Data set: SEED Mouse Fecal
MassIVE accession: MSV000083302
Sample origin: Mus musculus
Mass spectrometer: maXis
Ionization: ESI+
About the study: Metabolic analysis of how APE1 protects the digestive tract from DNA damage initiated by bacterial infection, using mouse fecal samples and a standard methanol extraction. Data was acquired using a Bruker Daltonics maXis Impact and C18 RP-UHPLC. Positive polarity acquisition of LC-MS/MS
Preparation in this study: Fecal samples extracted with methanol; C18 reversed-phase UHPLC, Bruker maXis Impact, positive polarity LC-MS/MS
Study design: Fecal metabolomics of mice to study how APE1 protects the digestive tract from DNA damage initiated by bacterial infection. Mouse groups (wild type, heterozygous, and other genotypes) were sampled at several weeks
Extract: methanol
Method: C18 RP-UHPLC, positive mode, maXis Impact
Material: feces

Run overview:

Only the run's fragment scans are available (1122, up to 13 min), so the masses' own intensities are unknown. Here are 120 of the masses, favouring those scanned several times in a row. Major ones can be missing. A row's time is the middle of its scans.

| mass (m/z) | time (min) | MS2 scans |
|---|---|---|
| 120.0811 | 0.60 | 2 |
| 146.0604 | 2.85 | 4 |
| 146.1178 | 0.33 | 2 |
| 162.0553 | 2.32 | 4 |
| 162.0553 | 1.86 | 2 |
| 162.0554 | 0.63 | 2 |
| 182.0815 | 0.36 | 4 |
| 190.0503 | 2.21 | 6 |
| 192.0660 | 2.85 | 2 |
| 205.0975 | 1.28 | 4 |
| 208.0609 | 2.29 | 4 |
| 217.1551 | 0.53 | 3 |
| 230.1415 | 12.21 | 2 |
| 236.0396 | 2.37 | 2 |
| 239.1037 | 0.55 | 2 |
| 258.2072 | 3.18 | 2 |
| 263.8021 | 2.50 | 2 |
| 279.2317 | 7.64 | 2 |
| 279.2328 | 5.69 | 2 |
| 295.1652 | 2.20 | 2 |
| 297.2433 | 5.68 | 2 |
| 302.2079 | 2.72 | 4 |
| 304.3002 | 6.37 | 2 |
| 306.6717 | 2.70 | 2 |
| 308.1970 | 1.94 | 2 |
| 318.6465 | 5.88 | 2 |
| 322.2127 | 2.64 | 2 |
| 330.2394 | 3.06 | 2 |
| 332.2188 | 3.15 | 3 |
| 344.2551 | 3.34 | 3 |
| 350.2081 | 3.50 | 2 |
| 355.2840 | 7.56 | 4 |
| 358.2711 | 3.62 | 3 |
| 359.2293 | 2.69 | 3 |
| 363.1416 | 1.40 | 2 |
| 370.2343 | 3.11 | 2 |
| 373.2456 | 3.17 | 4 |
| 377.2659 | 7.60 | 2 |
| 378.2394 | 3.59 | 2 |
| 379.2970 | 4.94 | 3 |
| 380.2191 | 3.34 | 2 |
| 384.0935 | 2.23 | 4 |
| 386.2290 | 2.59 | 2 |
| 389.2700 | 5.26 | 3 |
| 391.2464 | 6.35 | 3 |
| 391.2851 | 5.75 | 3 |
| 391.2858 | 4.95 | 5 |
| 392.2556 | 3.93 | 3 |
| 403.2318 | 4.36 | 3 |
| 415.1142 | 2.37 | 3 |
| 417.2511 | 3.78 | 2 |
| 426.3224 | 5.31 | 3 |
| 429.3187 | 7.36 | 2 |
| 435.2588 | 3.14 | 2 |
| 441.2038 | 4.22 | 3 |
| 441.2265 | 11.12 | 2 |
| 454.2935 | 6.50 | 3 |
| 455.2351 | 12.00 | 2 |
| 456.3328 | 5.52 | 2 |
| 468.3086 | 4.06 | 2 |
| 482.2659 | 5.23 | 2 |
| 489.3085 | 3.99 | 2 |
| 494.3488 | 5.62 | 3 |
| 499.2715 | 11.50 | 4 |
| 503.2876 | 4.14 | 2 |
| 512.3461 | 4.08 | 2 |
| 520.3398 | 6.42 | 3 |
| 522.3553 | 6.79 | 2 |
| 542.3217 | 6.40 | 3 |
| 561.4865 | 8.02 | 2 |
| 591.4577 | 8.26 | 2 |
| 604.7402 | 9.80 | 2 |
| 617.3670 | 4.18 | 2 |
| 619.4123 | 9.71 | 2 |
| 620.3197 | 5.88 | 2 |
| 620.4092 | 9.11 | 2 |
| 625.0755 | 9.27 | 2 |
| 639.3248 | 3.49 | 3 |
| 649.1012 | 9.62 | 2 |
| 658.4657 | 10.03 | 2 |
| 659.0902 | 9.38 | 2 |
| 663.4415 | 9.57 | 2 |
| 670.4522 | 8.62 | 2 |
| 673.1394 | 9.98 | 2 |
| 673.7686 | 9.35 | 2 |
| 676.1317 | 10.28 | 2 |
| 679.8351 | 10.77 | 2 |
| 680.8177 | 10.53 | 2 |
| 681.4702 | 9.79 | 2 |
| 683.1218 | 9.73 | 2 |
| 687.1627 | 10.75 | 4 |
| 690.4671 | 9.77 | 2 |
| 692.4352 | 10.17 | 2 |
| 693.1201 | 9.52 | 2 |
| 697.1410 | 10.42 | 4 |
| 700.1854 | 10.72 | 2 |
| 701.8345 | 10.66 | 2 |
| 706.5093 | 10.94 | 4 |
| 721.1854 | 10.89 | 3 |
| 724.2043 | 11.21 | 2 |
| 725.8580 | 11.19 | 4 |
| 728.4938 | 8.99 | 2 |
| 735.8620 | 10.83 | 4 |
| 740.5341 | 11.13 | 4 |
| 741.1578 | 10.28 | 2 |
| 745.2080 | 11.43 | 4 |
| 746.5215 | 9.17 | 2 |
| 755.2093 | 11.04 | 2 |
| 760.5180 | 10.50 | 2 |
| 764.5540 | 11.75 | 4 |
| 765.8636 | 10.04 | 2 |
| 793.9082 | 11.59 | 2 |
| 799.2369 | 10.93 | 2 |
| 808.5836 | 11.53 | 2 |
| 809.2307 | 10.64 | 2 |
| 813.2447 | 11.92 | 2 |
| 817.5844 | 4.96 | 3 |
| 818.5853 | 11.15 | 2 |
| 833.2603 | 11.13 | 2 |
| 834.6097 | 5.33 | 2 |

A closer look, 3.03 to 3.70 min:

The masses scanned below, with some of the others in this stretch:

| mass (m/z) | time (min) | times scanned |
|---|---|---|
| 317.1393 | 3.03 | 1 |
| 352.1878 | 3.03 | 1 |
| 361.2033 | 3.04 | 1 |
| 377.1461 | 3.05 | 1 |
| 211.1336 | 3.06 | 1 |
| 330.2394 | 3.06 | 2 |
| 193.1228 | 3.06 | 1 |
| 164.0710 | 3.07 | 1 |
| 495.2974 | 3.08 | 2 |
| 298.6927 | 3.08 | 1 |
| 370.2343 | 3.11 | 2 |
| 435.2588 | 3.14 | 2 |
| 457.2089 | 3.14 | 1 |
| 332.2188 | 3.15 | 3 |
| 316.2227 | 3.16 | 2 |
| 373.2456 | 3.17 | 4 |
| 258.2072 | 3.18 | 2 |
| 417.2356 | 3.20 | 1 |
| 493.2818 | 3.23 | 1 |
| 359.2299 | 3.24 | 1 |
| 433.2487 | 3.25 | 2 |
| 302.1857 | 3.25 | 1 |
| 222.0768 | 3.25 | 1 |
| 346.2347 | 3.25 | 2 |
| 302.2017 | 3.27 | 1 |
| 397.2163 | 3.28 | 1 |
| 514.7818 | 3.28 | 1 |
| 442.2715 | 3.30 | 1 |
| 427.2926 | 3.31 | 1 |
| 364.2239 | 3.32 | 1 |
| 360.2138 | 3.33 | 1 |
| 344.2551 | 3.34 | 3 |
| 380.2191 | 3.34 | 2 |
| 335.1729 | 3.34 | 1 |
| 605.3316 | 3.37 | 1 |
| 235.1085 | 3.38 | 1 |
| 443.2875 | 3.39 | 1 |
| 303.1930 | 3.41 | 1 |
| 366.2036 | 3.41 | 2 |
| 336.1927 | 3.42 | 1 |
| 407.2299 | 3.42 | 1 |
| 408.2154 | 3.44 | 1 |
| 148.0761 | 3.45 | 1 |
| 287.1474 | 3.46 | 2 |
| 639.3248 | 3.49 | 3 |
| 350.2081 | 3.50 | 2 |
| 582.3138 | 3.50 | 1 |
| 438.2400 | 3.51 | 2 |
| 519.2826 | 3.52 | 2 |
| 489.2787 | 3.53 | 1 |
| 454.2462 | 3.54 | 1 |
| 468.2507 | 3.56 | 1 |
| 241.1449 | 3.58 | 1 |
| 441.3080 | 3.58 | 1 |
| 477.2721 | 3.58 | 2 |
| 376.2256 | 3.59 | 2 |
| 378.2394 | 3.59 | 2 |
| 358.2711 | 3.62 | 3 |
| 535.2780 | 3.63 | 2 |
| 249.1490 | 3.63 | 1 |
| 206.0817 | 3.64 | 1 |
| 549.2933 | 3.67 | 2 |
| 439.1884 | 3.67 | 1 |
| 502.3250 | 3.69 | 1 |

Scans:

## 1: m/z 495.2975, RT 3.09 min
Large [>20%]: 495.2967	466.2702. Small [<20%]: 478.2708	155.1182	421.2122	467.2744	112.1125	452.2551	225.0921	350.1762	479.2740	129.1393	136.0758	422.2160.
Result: Ion C28H39N4O4+, likely [M+H]+ of C28H38N4O4; structure open. (p = 0.76). Likely class: Macrolactams.
Fragment ions: 112.1125: C7H14N+; 129.1393: C7H17N2+; 136.0758: C8H10NO+; 155.1182: C8H15N2O+; 225.0921: C15H13O2+; 350.1762: C22H24NO3+; 421.2122: C25H29N2O4+; 452.2551: C26H34N3O4+; 466.2702: C27H36N3O4+; 478.2708: C28H36N3O4+; 495.2967: C28H39N4O4+ precursor
Structure candidates for C28H38N4O4 [M+H]+, most likely first: O=C1CC2NCCCNCCCCN(CCCN1)C(=O)CCc1ccc(O)c(c1)Oc1ccc2cc1 (in silico), p=17%; not listed, p=83%

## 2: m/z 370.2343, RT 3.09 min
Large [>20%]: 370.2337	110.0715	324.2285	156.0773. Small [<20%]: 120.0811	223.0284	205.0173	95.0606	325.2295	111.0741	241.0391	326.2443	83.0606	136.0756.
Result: Best ion formula, uncertain: C18H32N3O5+. (p = 0.84).
Fragment ions: 83.0606: C4H7N2+; 95.0606: C5H7N2+; 110.0715: C5H8N3+; 120.0811: C8H10N+; 136.0756: C8H10NO+; 156.0773: C6H10N3O2+; 324.2285: C17H30N3O3+; 326.2443: C17H32N3O3+; 370.2337: C18H32N3O5+ precursor

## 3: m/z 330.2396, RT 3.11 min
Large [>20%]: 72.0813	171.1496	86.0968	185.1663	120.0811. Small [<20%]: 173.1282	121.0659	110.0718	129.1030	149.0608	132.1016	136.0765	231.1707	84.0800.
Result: Ion C16H32N3O4+, likely [M+H]+ of C16H31N3O4; structure open. (p = 0.89).
Fragment ions: 72.0813: C4H10N+; 84.0800: C5H10N+; 86.0968: C5H12N+; 110.0718: C5H8N3+; 120.0811: C8H10N+; 121.0659: C8H9O+; 129.1030: C6H13N2O+; 132.1016: C6H14NO2+; 136.0765: C8H10NO+; 149.0608: C9H9O2+; 171.1496: C9H19N2O+; 173.1282: C8H17N2O2+; 185.1663: C10H21N2O+; 231.1707: C11H23N2O3+
Structure candidates for C16H31N3O4 [M+H]+, most likely first: Val-Val-Leu, CC(C)CC(NC(=O)C(NC(=O)C(N)C(C)C)C(C)C)C(=O)O, p=29%; Val-Val-Ile, CCC(C)C(NC(=O)C(NC(=O)C(N)C(C)C)C(C)C)C(=O)O, p=18%; not listed, p=53%

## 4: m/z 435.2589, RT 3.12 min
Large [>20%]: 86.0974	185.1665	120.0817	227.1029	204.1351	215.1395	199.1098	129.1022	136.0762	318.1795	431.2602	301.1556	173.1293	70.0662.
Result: By mass alone: 136.0762 C8H10NO+, 120.0817 C8H10N+, 86.0974 C5H12N+. Often a marker: 136.0762 (tyrosine immonium), 120.0817 (phenylalanine immonium), 86.0974 (leucine or isoleucine immonium); isomers are possible.

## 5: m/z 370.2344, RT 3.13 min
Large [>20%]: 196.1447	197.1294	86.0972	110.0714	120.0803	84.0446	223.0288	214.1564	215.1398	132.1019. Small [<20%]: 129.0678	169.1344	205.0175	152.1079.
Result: Best ion formula, uncertain: C18H32N3O5+. A better scan would help confirm this. (p = 0.83).
Fragment ions: 84.0446: C4H6NO+; 86.0972: C5H12N+; 110.0714: C5H8N3+; 120.0803: C8H10N+; 132.1019: C6H14NO2+; 152.1079: C9H14NO+; 169.1344: C9H17N2O+; 196.1447: C10H18N3O+; 197.1294: C10H17N2O2+; 214.1564: C10H20N3O2+; 215.1398: C10H19N2O3+

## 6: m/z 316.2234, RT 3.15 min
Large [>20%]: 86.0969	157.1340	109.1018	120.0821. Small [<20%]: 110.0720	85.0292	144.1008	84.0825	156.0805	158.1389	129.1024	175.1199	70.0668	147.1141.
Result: Ion C15H30N3O4+, likely [M+H]+ of C15H29N3O4; structure open. A better scan would help confirm this. (p = 0.92).
Fragment ions: 85.0292: C4H5O2+; 86.0969: C5H12N+; 109.1018: C8H13+; 110.0720: C5H8N3+; 129.1024: C6H13N2O+; 147.1141: C6H15N2O2+; 156.0805: C11H10N+; 157.1340: C8H17N2O+

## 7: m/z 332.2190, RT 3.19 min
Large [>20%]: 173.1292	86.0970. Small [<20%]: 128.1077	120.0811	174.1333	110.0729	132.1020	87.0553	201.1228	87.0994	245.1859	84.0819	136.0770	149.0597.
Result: Ion C15H30N3O5+, likely [M+H]+ of C15H29N3O5; structure open. (p = 0.95). Likely class: Carboxylic acids and derivatives.
Fragment ions: 86.0970: C5H12N+; 87.0553: C3H7N2O+; 120.0811: C8H10N+; 128.1077: C7H14NO+; 132.1020: C6H14NO2+; 173.1292: C8H17N2O2+
Structure candidates for C15H29N3O5 [M+H]+, most likely first: Ser-Ile-Ile, CCC(C)C(NC(=O)C(NC(=O)C(N)CO)C(C)CC)C(=O)O, p=16%; Ser-Ile-Leu, CCC(C)C(NC(=O)C(N)CO)C(=O)NC(CC(C)C)C(=O)O, p=10%; Ser-Leu-Leu, CC(C)CC(NC(=O)C(CC(C)C)NC(=O)C(N)CO)C(=O)O, p=4%; Ser-Leu-Ile, CCC(C)C(NC(=O)C(CC(C)C)NC(=O)C(N)CO)C(=O)O, p=4%; not listed, p=66%

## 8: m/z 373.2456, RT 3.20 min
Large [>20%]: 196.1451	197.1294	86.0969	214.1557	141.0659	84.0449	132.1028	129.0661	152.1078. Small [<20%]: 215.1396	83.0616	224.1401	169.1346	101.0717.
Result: Ion C17H33N4O5+, likely [M+H]+ of C17H32N4O5; structure open. (p = 0.98).
Fragment ions: 83.0616: C4H7N2+; 84.0449: C4H6NO+; 86.0969: C5H12N+; 101.0717: C4H9N2O+; 129.0661: C5H9N2O2+; 132.1028: C6H14NO2+; 141.0659: C6H9N2O2+; 152.1078: C9H14NO+; 169.1346: C9H17N2O+; 196.1451: C10H18N3O+; 197.1294: C10H17N2O2+; 214.1557: C10H20N3O2+; 215.1396: C10H19N2O3+; 224.1401: C11H18N3O2+
Structure candidates for C17H32N4O5 [M+H]+, most likely first: Gln-Ile-Leu, CCC(C)C(NC(=O)C(N)CCC(N)=O)C(=O)NC(CC(C)C)C(=O)O, p=13%; Gln-Leu-Leu, CC(C)CC(NC(=O)C(CC(C)C)NC(=O)C(N)CCC(N)=O)C(=O)O, p=12%; Gln-Leu-Ile, CCC(C)C(NC(=O)C(CC(C)C)NC(=O)C(N)CCC(N)=O)C(=O)O, p=8%; Gln-Ile-Ile, CCC(C)C(NC(=O)C(NC(=O)C(N)CCC(N)=O)C(C)CC)C(=O)O, p=6%; not listed, p=61%

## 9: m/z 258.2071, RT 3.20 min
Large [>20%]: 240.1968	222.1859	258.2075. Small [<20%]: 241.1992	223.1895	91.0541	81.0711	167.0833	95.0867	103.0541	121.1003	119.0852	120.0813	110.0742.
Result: Ion C14H28NO3+, likely [M+H]+ of C14H27NO3; structure open. (p = 0.87).
Fragment ions: 81.0711: C6H9+; 91.0541: C7H7+; 95.0867: C7H11+; 103.0541: C8H7+; 119.0852: C9H11+; 120.0813: C8H10N+; 222.1859: C14H24NO+; 240.1968: C14H26NO2+; 258.2075: C14H28NO3+ precursor
Structure candidates for C14H27NO3 [M+H]+, most likely first: CC1NC(CCCCCCCC(=O)O)CCC1O, p=12%; not listed, p=88%

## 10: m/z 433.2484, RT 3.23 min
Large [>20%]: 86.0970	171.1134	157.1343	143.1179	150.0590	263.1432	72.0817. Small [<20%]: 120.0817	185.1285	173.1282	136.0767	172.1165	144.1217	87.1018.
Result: Ion C19H37N4O5S+, likely [M+H]+ of C19H36N4O5S; structure open. (p = 0.98). Likely class: Polypeptides.
Fragment ions: 72.0817: C4H10N+; 86.0970: C5H12N+; 120.0817: C8H10N+; 136.0767: C8H10NO+; 143.1179: C7H15N2O+; 150.0590: C5H12NO2S+; 157.1343: C8H17N2O+; 171.1134: C8H15N2O2+; 173.1282: C8H17N2O2+; 185.1285: C9H17N2O2+; 263.1432: C11H23N2O3S+

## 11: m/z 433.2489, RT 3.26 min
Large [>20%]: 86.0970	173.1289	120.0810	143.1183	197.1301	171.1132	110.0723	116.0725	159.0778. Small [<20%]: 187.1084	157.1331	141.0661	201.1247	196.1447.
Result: Ion C19H37N4O5S+, likely [M+H]+ of C19H36N4O5S; structure open. A better scan would help confirm this. (p = 0.71).
Fragment ions: 86.0970: C5H12N+; 110.0723: C5H8N3+; 120.0810: C8H10N+; 141.0661: C6H9N2O2+; 143.1183: C7H15N2O+; 157.1331: C8H17N2O+; 159.0778: C6H11N2O3+; 171.1132: C8H15N2O2+; 173.1289: C8H17N2O2+; 187.1084: C8H15N2O3+; 196.1447: C10H18N3O+; 197.1301: C10H17N2O2+; 201.1247: C9H17N2O3+

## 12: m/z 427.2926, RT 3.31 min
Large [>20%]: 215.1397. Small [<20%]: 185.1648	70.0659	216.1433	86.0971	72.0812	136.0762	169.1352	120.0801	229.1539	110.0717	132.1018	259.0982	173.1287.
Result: Ion C21H39N4O5+, likely [M+H]+ of C21H38N4O5; structure open. (p = 0.94). Likely class: Polypeptides.
Fragment ions: 70.0659: C4H8N+; 72.0812: C4H10N+; 86.0971: C5H12N+; 136.0762: C8H10NO+; 185.1648: C10H21N2O+; 215.1397: C10H19N2O3+
Structure candidates for C21H38N4O5 [M+H]+, most likely first: CC(C)CC(NC(=O)C(N)C(C)C)C(=O)N1CCCC1C(=O)NC(C(=O)O)C(C)C, p=15%; CCC(C)C(NC(=O)C(N)C(C)C)C(=O)N1CCCC1C(=O)NC(C(=O)O)C(C)C (in silico), p=7%; not listed, p=78%

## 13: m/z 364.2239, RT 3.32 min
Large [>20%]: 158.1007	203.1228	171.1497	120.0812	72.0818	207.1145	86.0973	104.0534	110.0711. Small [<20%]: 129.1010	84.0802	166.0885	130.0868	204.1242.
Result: Ion C19H30N3O4+, likely [M+H]+ of C19H29N3O4; structure open. (p = 0.78). Likely class: Polypeptides.
Fragment ions: 72.0818: C4H10N+; 84.0802: C5H10N+; 86.0973: C5H12N+; 110.0711: C5H8N3+; 120.0812: C8H10N+; 130.0868: C6H12NO2+; 171.1497: C9H19N2O+; 207.1145: C11H15N2O2+

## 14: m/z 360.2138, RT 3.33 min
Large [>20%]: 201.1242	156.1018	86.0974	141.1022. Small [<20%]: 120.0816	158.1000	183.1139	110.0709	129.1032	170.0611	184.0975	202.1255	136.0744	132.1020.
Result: Ion C16H30N3O6+, likely [M+H]+ of C16H29N3O6; structure open. (p = 0.97). Likely class: Polypeptides.
Fragment ions: 86.0974: C5H12N+; 110.0709: C5H8N3+; 120.0816: C8H10N+; 129.1032: C6H13N2O+; 132.1020: C6H14NO2+; 141.1022: C7H13N2O+; 156.1018: C8H14NO2+; 170.0611: C11H8NO+; 183.1139: C9H15N2O2+; 184.0975: C9H14NO3+; 201.1242: C9H17N2O3+

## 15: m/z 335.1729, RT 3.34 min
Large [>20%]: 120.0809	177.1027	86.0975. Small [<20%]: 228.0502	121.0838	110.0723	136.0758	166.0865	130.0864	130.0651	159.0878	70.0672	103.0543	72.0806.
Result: Ion C16H23N4O4+, likely [M+H]+ of C16H22N4O4; structure open. A better scan would help confirm this. (p = 0.73).
Fragment ions: 72.0806: C4H10N+; 86.0975: C5H12N+; 103.0543: C8H7+; 110.0723: C5H8N3+; 120.0809: C8H10N+; 130.0651: C9H8N+; 130.0864: C6H12NO2+; 136.0758: C8H10NO+; 159.0878: C5H11N4O2+; 166.0865: C9H12NO2+; 177.1027: C10H13N2O+
Structure candidates for C16H22N4O4 [M+H]+, most likely first: COc1cc(C=CC(=O)NC2CCCN2C(=N)N)cc(OC)c1O (in silico), p=11%; not listed, p=89%

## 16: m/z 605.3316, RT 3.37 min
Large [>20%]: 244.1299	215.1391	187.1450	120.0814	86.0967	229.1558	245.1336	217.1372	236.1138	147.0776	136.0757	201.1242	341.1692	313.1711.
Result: Ion C29H45N6O8+, likely [M+H]+ of C29H44N6O8; structure open. (p = 0.88). Likely class: Polypeptides. A better scan would help confirm this.
Fragment ions: 86.0967: C5H12N+; 120.0814: C8H10N+; 136.0757: C8H10NO+; 147.0776: C5H11N2O3+; 187.1450: C9H19N2O2+; 201.1242: C9H17N2O3+; 215.1391: C10H19N2O3+; 229.1558: C11H21N2O3+; 244.1299: C10H18N3O4+; 341.1692: C11H25N4O8+

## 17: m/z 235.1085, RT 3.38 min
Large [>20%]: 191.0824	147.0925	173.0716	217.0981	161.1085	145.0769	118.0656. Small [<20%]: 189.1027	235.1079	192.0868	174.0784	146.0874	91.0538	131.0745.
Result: Tentatively 4-(2-hydroxyethyl)-6,7-dimethyl-1H-quinoxaline-2,3-dione, Cc1cc2[nH]c(=O)c(=O)n(CCO)c2cc1C (C12H14N2O3, [M+H]+). (p = 0.58).
Fragment ions: 91.0538: C7H7+; 118.0656: C8H8N+; 145.0769: C9H9N2+; 147.0925: C9H11N2+; 161.1085: C10H13N2+; 173.0716: C10H9N2O+; 189.1027: C11H13N2O+; 191.0824: C10H11N2O2+; 217.0981: C12H13N2O2+; 235.1079: C12H15N2O3+ precursor
Structure candidates for C12H14N2O3 [M+H]+, most likely first: 4-(2-hydroxyethyl)-6,7-dimethyl-1H-quinoxaline-2,3-dione, Cc1cc2[nH]c(=O)c(=O)n(CCO)c2cc1C, p=58%; not listed, p=42%

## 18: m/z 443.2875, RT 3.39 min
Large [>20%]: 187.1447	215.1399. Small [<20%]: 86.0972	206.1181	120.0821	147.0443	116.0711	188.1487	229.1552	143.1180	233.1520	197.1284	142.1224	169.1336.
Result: Best ion formula, uncertain: C21H39N4O6+. (p = 0.69).
Fragment ions: 86.0972: C5H12N+; 116.0711: C5H10NO2+; 120.0821: C8H10N+; 142.1224: C8H16NO+; 143.1180: C7H15N2O+; 147.0443: C9H7O2+; 169.1336: C9H17N2O+; 187.1447: C9H19N2O2+; 197.1284: C10H17N2O2+; 206.1181: C12H16NO2+; 215.1399: C10H19N2O3+; 229.1552: C11H21N2O3+

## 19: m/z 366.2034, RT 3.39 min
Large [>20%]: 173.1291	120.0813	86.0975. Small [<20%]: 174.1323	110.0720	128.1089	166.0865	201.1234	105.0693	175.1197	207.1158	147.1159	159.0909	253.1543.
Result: Tentatively Ser-Leu-Phe, CC(C)CC(NC(=O)C(N)CO)C(=O)NC(Cc1ccccc1)C(=O)O or a related isomer (C18H27N3O5, [M+H]+). (p = 0.52). Likely class: Polypeptides.
Fragment ions: 86.0975: C5H12N+; 105.0693: C8H9+; 110.0720: C5H8N3+; 120.0813: C8H10N+; 166.0865: C9H12NO2+; 173.1291: C8H17N2O2+; 201.1234: C9H17N2O3+; 253.1543: C13H21N2O3+
Structure candidates for C18H27N3O5 [M+H]+, most likely first: Ser-Leu-Phe, CC(C)CC(NC(=O)C(N)CO)C(=O)NC(Cc1ccccc1)C(=O)O, p=25%; Ser-Ile-Phe, CCC(C)C(NC(=O)C(N)CO)C(=O)NC(Cc1ccccc1)C(=O)O, p=7%; not listed, p=68%

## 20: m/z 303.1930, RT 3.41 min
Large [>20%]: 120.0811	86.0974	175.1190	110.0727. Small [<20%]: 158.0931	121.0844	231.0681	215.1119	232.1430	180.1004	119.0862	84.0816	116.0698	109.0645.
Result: By mass alone: 119.0862 C9H11+, 86.0974 C5H12N+, 84.0816 C5H10N+. Often a marker: 86.0974 (leucine or isoleucine immonium); isomers are possible.

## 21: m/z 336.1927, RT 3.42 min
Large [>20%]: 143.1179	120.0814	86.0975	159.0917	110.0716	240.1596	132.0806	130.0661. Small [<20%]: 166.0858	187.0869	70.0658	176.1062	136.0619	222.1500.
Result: Tentatively Gly-Leu-Phe, CC(C)CC(NC(=O)CN)C(=O)NC(Cc1ccccc1)C(=O)O or a related isomer (C17H25N3O4, [M+H]+). (p = 0.51).
Fragment ions: 70.0658: C4H8N+; 86.0975: C5H12N+; 110.0716: C5H8N3+; 120.0814: C8H10N+; 130.0661: C9H8N+; 132.0806: C9H10N+; 143.1179: C7H15N2O+; 159.0917: C10H11N2+; 166.0858: C9H12NO2+; 187.0869: C11H11N2O+; 222.1500: C13H20NO2+; 240.1596: C13H22NO3+
Structure candidates for C17H25N3O4 [M+H]+, most likely first: Gly-Leu-Phe, CC(C)CC(NC(=O)CN)C(=O)NC(Cc1ccccc1)C(=O)O, p=25%; Leu-Gly-Phe, CC(C)CC(N)C(=O)NCC(=O)NC(Cc1ccccc1)C(=O)O, p=13%; Gly-Ile-Phe, CCC(C)C(NC(=O)CN)C(=O)NC(Cc1ccccc1)C(=O)O, p=9%; not listed, p=53%

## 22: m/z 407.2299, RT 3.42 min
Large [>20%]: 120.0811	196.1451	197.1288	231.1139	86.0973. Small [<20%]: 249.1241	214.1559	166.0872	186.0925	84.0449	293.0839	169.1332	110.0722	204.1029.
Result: Tentatively Gln-Leu-Phe, CC(C)CC(NC(=O)C(N)CCC(N)=O)C(=O)NC(Cc1ccccc1)C(=O)O or a related isomer (C20H30N4O5, [M+H]+). (p = 0.52). Likely class: Polypeptides.
Fragment ions: 84.0449: C4H6NO+; 86.0973: C5H12N+; 110.0722: C5H8N3+; 120.0811: C8H10N+; 166.0872: C9H12NO2+; 169.1332: C9H17N2O+; 186.0925: C12H12NO+; 196.1451: C10H18N3O+; 197.1288: C10H17N2O2+; 204.1029: C12H14NO2+; 214.1559: C10H20N3O2+; 231.1139: C13H15N2O2+; 249.1241: C13H17N2O3+

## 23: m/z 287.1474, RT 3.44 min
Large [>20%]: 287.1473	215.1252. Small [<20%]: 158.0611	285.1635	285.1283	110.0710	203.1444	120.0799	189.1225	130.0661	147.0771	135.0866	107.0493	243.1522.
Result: By mass alone: 130.0661 C9H8N+, 110.0710 C5H8N3+.

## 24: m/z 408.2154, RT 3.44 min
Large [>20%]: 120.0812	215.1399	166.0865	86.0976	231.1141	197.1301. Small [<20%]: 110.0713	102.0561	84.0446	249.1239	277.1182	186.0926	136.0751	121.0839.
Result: Tentatively Glu-Leu-Phe, CC(C)CC(NC(=O)C(N)CCC(=O)O)C(=O)NC(Cc1ccccc1)C(=O)O or a related isomer (C20H29N3O6, [M+H]+). (p = 0.58). Likely class: Polypeptides.
Fragment ions: 84.0446: C4H6NO+; 86.0976: C5H12N+; 102.0561: C4H8NO2+; 110.0713: C5H8N3+; 120.0812: C8H10N+; 136.0751: C8H10NO+; 166.0865: C9H12NO2+; 186.0926: C12H12NO+; 215.1399: C10H19N2O3+; 231.1141: C13H15N2O2+; 249.1239: C13H17N2O3+; 277.1182: C14H17N2O4+

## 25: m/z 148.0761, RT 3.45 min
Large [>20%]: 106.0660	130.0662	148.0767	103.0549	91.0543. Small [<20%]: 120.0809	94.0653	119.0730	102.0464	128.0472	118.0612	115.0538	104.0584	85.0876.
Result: Likely O=C1CCc2ccccc2N1 (C9H9NO, [M+H]+). (p = 0.81). Likely class: Quinolines and derivatives.
Fragment ions: 91.0543: C7H7+ benzyl/tropylium; 94.0653: C6H8N+; 103.0549: C8H7+; 106.0660: C7H8N+; 120.0809: C8H10N+; 130.0662: C9H8N+; 148.0767: C9H10NO+ precursor
Structure candidates for C9H9NO [M+H]+, most likely first: O=C1CCc2ccccc2N1, p=81%; not listed, p=19%

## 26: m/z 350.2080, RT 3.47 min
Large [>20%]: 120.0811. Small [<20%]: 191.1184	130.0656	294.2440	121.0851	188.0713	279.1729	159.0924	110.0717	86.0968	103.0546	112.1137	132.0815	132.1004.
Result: Tentatively Ala-Phe-Leu, CC(C)CC(NC(=O)C(Cc1ccccc1)NC(=O)C(C)N)C(=O)O or a related isomer (C18H27N3O4, [M+H]+). (p = 0.51).
Fragment ions: 120.0811: C8H10N+; 130.0656: C9H8N+; 191.1184: C11H15N2O+

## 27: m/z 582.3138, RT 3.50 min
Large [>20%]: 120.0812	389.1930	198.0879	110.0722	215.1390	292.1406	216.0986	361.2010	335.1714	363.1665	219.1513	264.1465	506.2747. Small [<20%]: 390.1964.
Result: By mass alone: 120.0812 C8H10N+. Often a marker: 120.0812 (phenylalanine immonium); isomers are possible.

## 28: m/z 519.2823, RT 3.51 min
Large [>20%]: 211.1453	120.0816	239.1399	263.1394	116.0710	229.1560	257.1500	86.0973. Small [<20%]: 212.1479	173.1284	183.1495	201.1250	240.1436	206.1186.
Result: Ion C26H39N4O7+, likely [M+H]+ of C26H38N4O7; structure open. (p = 0.90). Likely class: Carboxylic acids and derivatives.
Fragment ions: 86.0973: C5H12N+; 116.0710: C5H10NO2+; 120.0816: C8H10N+; 173.1284: C8H17N2O2+; 183.1495: C10H19N2O+; 201.1250: C9H17N2O3+; 206.1186: C12H16NO2+; 211.1453: C11H19N2O2+; 229.1560: C11H21N2O3+; 239.1399: C12H19N2O3+; 257.1500: C12H21N2O4+; 263.1394: C14H19N2O3+

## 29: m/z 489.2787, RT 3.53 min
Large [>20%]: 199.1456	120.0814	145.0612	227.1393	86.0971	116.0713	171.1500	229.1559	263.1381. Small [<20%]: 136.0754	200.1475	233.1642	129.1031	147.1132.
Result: By mass alone: 171.1500 C9H19N2O+, 147.1132 C6H15N2O2+, 145.0612 C5H9N2O3+, 129.1031 C6H13N2O+, 120.0814 C8H10N+, 116.0713 C5H10NO2+, 86.0971 C5H12N+. Often a marker: 120.0814 (phenylalanine immonium), 86.0971 (leucine or isoleucine immonium); isomers are possible.

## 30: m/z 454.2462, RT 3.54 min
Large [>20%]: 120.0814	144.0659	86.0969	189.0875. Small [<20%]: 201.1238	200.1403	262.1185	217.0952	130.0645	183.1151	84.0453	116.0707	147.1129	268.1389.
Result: By mass alone: 147.1129 C6H15N2O2+, 144.0659 C6H10NO3+, 120.0814 C8H10N+, 116.0707 C5H10NO2+, 86.0969 C5H12N+, 84.0453 C4H6NO+. Often a marker: 120.0814 (phenylalanine immonium), 86.0969 (leucine or isoleucine immonium); isomers are possible.

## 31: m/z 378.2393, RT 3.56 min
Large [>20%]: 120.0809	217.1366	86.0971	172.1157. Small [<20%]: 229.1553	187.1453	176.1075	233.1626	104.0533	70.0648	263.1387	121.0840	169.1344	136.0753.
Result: Ion C20H32N3O4+, likely [M+H]+ of C20H31N3O4; structure open. (p = 0.93). Likely class: Polypeptides. A better scan would help confirm this.
Fragment ions: 70.0648: C4H8N+; 86.0971: C5H12N+; 120.0809: C8H10N+; 136.0753: C8H10NO+; 169.1344: C9H17N2O+; 176.1075: C11H14NO+; 187.1453: C9H19N2O2+; 229.1553: C11H21N2O3+; 263.1387: C14H19N2O3+
Structure candidates for C20H31N3O4 [M+H]+, most likely first: Val-Leu-Phe, CC(C)CC(NC(=O)C(N)C(C)C)C(=O)NC(Cc1ccccc1)C(=O)O, p=17%; Val-Ile-Phe, CCC(C)C(NC(=O)C(N)C(C)C)C(=O)NC(Cc1ccccc1)C(=O)O, p=7%; not listed, p=76%

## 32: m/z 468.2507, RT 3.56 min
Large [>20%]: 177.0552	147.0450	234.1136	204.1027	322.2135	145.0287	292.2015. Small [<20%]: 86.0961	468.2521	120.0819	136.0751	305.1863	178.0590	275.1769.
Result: Tentatively COc1cc(C=CC(=O)NCCCCNCCCNC(=O)C=Cc2ccc(O)cc2)ccc1O or a related isomer (C26H33N3O5, [M+H]+). (p = 0.52).
Fragment ions: 86.0961: C5H12N+; 120.0819: C8H10N+; 145.0287: C9H5O2+; 147.0450: C9H7O2+; 177.0552: C10H9O3+; 204.1027: C12H14NO2+; 234.1136: C13H16NO3+; 275.1769: C16H23N2O2+; 292.2015: C16H26N3O2+; 305.1863: C17H25N2O3+; 322.2135: C17H28N3O3+; 468.2521: C26H34N3O5+ precursor
Structure candidates for C26H33N3O5 [M+H]+, most likely first: COc1cc(C=CC(=O)NCCCCNCCCNC(=O)C=Cc2ccc(O)cc2)ccc1O, p=6%; COc1cc(C=CC(=O)NCCCNCCCCNC(=O)C=Cc2ccc(O)cc2)ccc1O, p=5%; COc1cc(C=CC(=O)N(CCCCN)CCCNC(=O)C=Cc2ccc(O)cc2)ccc1O, p=4%; COc1cc(C=CC(=O)N(CCCN)CCCCNC(=O)C=Cc2ccc(O)cc2)ccc1O, p=4%; COc1cc(C=CC(=O)NCCCN(CCCCN)C(=O)C=Cc2ccc(O)cc2)ccc1O, p=3%; not listed, p=78%

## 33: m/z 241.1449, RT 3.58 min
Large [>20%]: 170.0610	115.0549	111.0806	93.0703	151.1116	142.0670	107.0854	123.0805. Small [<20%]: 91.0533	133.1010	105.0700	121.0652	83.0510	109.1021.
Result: Neutral losses: C5H8O4 to 109.1021. By mass alone: 133.1010 C10H13+, 121.0652 C8H9O+, 109.1021 C8H13+, 107.0854 C8H11+, 105.0700 C8H9+, 93.0703 C7H9+.

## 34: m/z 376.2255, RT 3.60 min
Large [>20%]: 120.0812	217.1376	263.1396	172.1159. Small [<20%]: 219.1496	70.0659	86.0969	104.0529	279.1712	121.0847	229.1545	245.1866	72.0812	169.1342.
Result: By mass alone: 120.0812 C8H10N+, 86.0969 C5H12N+, 72.0812 C4H10N+, 70.0659 C4H8N+. Often a marker: 120.0812 (phenylalanine immonium); isomers are possible.

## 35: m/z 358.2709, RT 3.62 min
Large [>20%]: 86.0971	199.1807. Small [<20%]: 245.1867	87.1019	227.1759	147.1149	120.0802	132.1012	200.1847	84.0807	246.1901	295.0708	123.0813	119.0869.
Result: Ion C18H36N3O4+, likely [M+H]+ of C18H35N3O4; structure open. (p = 0.95).
Fragment ions: 86.0971: C5H12N+; 120.0802: C8H10N+; 199.1807: C11H23N2O+; 227.1759: C12H23N2O2+; 245.1867: C12H25N2O3+
Structure candidates for C18H35N3O4 [M+H]+, most likely first: Leu-leu-leu, CC(C)CC(N)C(=O)NC(CC(C)C)C(=O)NC(CC(C)C)C(=O)O, p=15%; Ile-Ile-Ile, CCC(C)C(N)C(=O)NC(C(=O)NC(C(=O)O)C(C)CC)C(C)CC, p=4%; not listed, p=81%

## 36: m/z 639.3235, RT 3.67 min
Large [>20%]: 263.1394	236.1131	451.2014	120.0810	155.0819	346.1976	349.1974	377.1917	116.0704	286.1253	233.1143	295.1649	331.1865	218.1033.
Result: Best ion formula, uncertain: C30H47N4O11+. A better scan would help confirm this. (p = 0.71).
Fragment ions: 116.0704: C5H10NO2+; 120.0810: C8H10N+; 155.0819: C7H11N2O2+; 218.1033: C9H16NO5+; 233.1143: C9H17N2O5+; 236.1131: C9H18NO6+; 263.1394: C14H19N2O3+; 286.1253: C8H20N3O8+; 295.1649: C15H23N2O4+; 331.1865: C15H27N2O6+; 346.1976: C15H28N3O6+; 377.1917: C16H29N2O8+
Structure candidates for C30H46N4O11 [M+H]+, most likely first: CC(C)CC(NC(=O)C(NCC(=O)C(O)C(O)C(O)CO)C(C)O)C(=O)NC(Cc1ccccc1)C(=O)N1CCCC1C(=O)O (in silico), p=6%; CCC(C)C(NC(=O)C(NCC(=O)C(O)C(O)C(O)CO)C(C)O)C(=O)NC(Cc1ccccc1)C(=O)N1CCCC1C(=O)O (in silico), p=5%; not listed, p=89%

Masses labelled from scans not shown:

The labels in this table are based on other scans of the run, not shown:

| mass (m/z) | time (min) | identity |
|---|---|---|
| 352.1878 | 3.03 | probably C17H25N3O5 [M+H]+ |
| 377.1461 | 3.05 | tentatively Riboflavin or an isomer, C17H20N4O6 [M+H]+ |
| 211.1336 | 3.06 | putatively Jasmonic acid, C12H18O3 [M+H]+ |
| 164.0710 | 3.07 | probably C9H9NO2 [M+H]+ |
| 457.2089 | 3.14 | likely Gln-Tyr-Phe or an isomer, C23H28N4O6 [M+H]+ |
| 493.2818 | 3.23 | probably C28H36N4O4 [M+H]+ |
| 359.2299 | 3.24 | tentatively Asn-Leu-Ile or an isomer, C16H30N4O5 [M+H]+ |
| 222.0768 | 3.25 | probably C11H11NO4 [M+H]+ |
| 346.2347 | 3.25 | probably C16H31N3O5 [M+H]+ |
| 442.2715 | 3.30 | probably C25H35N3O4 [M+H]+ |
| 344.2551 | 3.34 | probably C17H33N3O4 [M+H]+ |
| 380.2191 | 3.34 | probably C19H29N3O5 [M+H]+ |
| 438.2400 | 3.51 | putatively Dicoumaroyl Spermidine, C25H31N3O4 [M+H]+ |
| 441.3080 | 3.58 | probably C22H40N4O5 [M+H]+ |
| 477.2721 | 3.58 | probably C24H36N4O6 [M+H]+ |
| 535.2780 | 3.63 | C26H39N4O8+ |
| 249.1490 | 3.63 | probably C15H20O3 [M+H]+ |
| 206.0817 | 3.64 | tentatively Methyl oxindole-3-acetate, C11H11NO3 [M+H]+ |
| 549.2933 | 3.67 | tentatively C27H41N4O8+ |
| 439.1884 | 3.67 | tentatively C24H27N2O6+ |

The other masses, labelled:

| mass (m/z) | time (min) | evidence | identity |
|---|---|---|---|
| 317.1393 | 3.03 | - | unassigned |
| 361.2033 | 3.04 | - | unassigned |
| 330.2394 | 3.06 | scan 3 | probably C16H31N3O4 [M+H]+ |
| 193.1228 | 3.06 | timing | probably [M+H-H2O]+ of the molecule that gives 211.1336 (putatively Jasmonic acid) |
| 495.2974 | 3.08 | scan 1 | probably C28H38N4O4 [M+H]+ |
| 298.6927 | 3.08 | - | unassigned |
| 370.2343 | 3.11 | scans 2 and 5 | tentatively C18H32N3O5+ |
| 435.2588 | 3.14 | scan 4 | unassigned |
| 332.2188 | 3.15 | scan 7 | probably C15H29N3O5 [M+H]+ |
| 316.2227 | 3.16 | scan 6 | probably C15H29N3O4 [M+H]+ |
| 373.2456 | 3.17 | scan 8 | probably C17H32N4O5 [M+H]+ |
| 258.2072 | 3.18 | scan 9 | probably C14H27NO3 [M+H]+ |
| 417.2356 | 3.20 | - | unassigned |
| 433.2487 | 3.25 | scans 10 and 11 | probably C19H36N4O5S [M+H]+ |
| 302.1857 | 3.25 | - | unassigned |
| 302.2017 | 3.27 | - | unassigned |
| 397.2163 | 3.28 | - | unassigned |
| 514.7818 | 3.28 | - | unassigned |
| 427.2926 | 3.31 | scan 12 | probably C21H38N4O5 [M+H]+ |
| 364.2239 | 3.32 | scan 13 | probably C19H29N3O4 [M+H]+ |
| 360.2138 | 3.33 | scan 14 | probably C16H29N3O6 [M+H]+ |
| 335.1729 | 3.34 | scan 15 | probably C16H22N4O4 [M+H]+ |
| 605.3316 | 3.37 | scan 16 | probably C29H44N6O8 [M+H]+ |
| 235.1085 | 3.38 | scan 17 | tentatively 4-(2-hydroxyethyl)-6,7-dimethyl-1H-quinoxaline-2,3-dione, C12H14N2O3 [M+H]+ |
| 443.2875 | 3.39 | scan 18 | tentatively C21H39N4O6+ |
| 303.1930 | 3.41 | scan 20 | unassigned |
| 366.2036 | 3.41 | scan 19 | tentatively Ser-Leu-Phe or an isomer, C18H27N3O5 [M+H]+ |
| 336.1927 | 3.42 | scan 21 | tentatively Gly-Leu-Phe or an isomer, C17H25N3O4 [M+H]+ |
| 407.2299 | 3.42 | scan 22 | tentatively Gln-Leu-Phe or an isomer, C20H30N4O5 [M+H]+ |
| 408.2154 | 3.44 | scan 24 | tentatively Glu-Leu-Phe or an isomer, C20H29N3O6 [M+H]+ |
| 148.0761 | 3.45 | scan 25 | likely O=C1CCc2ccccc2N1, C9H9NO [M+H]+ |
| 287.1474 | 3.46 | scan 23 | unassigned |
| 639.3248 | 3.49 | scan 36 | tentatively C30H47N4O11+ |
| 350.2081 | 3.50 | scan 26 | tentatively Ala-Phe-Leu or an isomer, C18H27N3O4 [M+H]+ |
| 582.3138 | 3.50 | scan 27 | unassigned |
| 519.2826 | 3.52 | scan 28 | probably C26H38N4O7 [M+H]+ |
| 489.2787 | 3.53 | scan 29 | unassigned |
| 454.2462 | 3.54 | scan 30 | unassigned |
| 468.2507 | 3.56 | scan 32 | tentatively COc1cc(C=CC(=O)NCCCCNCCCNC(=O)C=Cc2ccc(O)cc2)ccc1O or an isomer, C26H33N3O5 [M+H]+ |
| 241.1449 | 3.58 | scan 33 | unassigned |
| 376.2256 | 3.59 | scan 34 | unassigned |
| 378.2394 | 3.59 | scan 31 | probably C20H31N3O4 [M+H]+ |
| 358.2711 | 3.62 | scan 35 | probably C18H35N3O4 [M+H]+ |
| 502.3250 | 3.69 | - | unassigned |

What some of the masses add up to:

- At 3.06 min, 2 masses probably come from one molecule, putatively Jasmonic acid (C12H18O3): 211.1336 [M+H]+ and 193.1228 [M+H-H2O]+.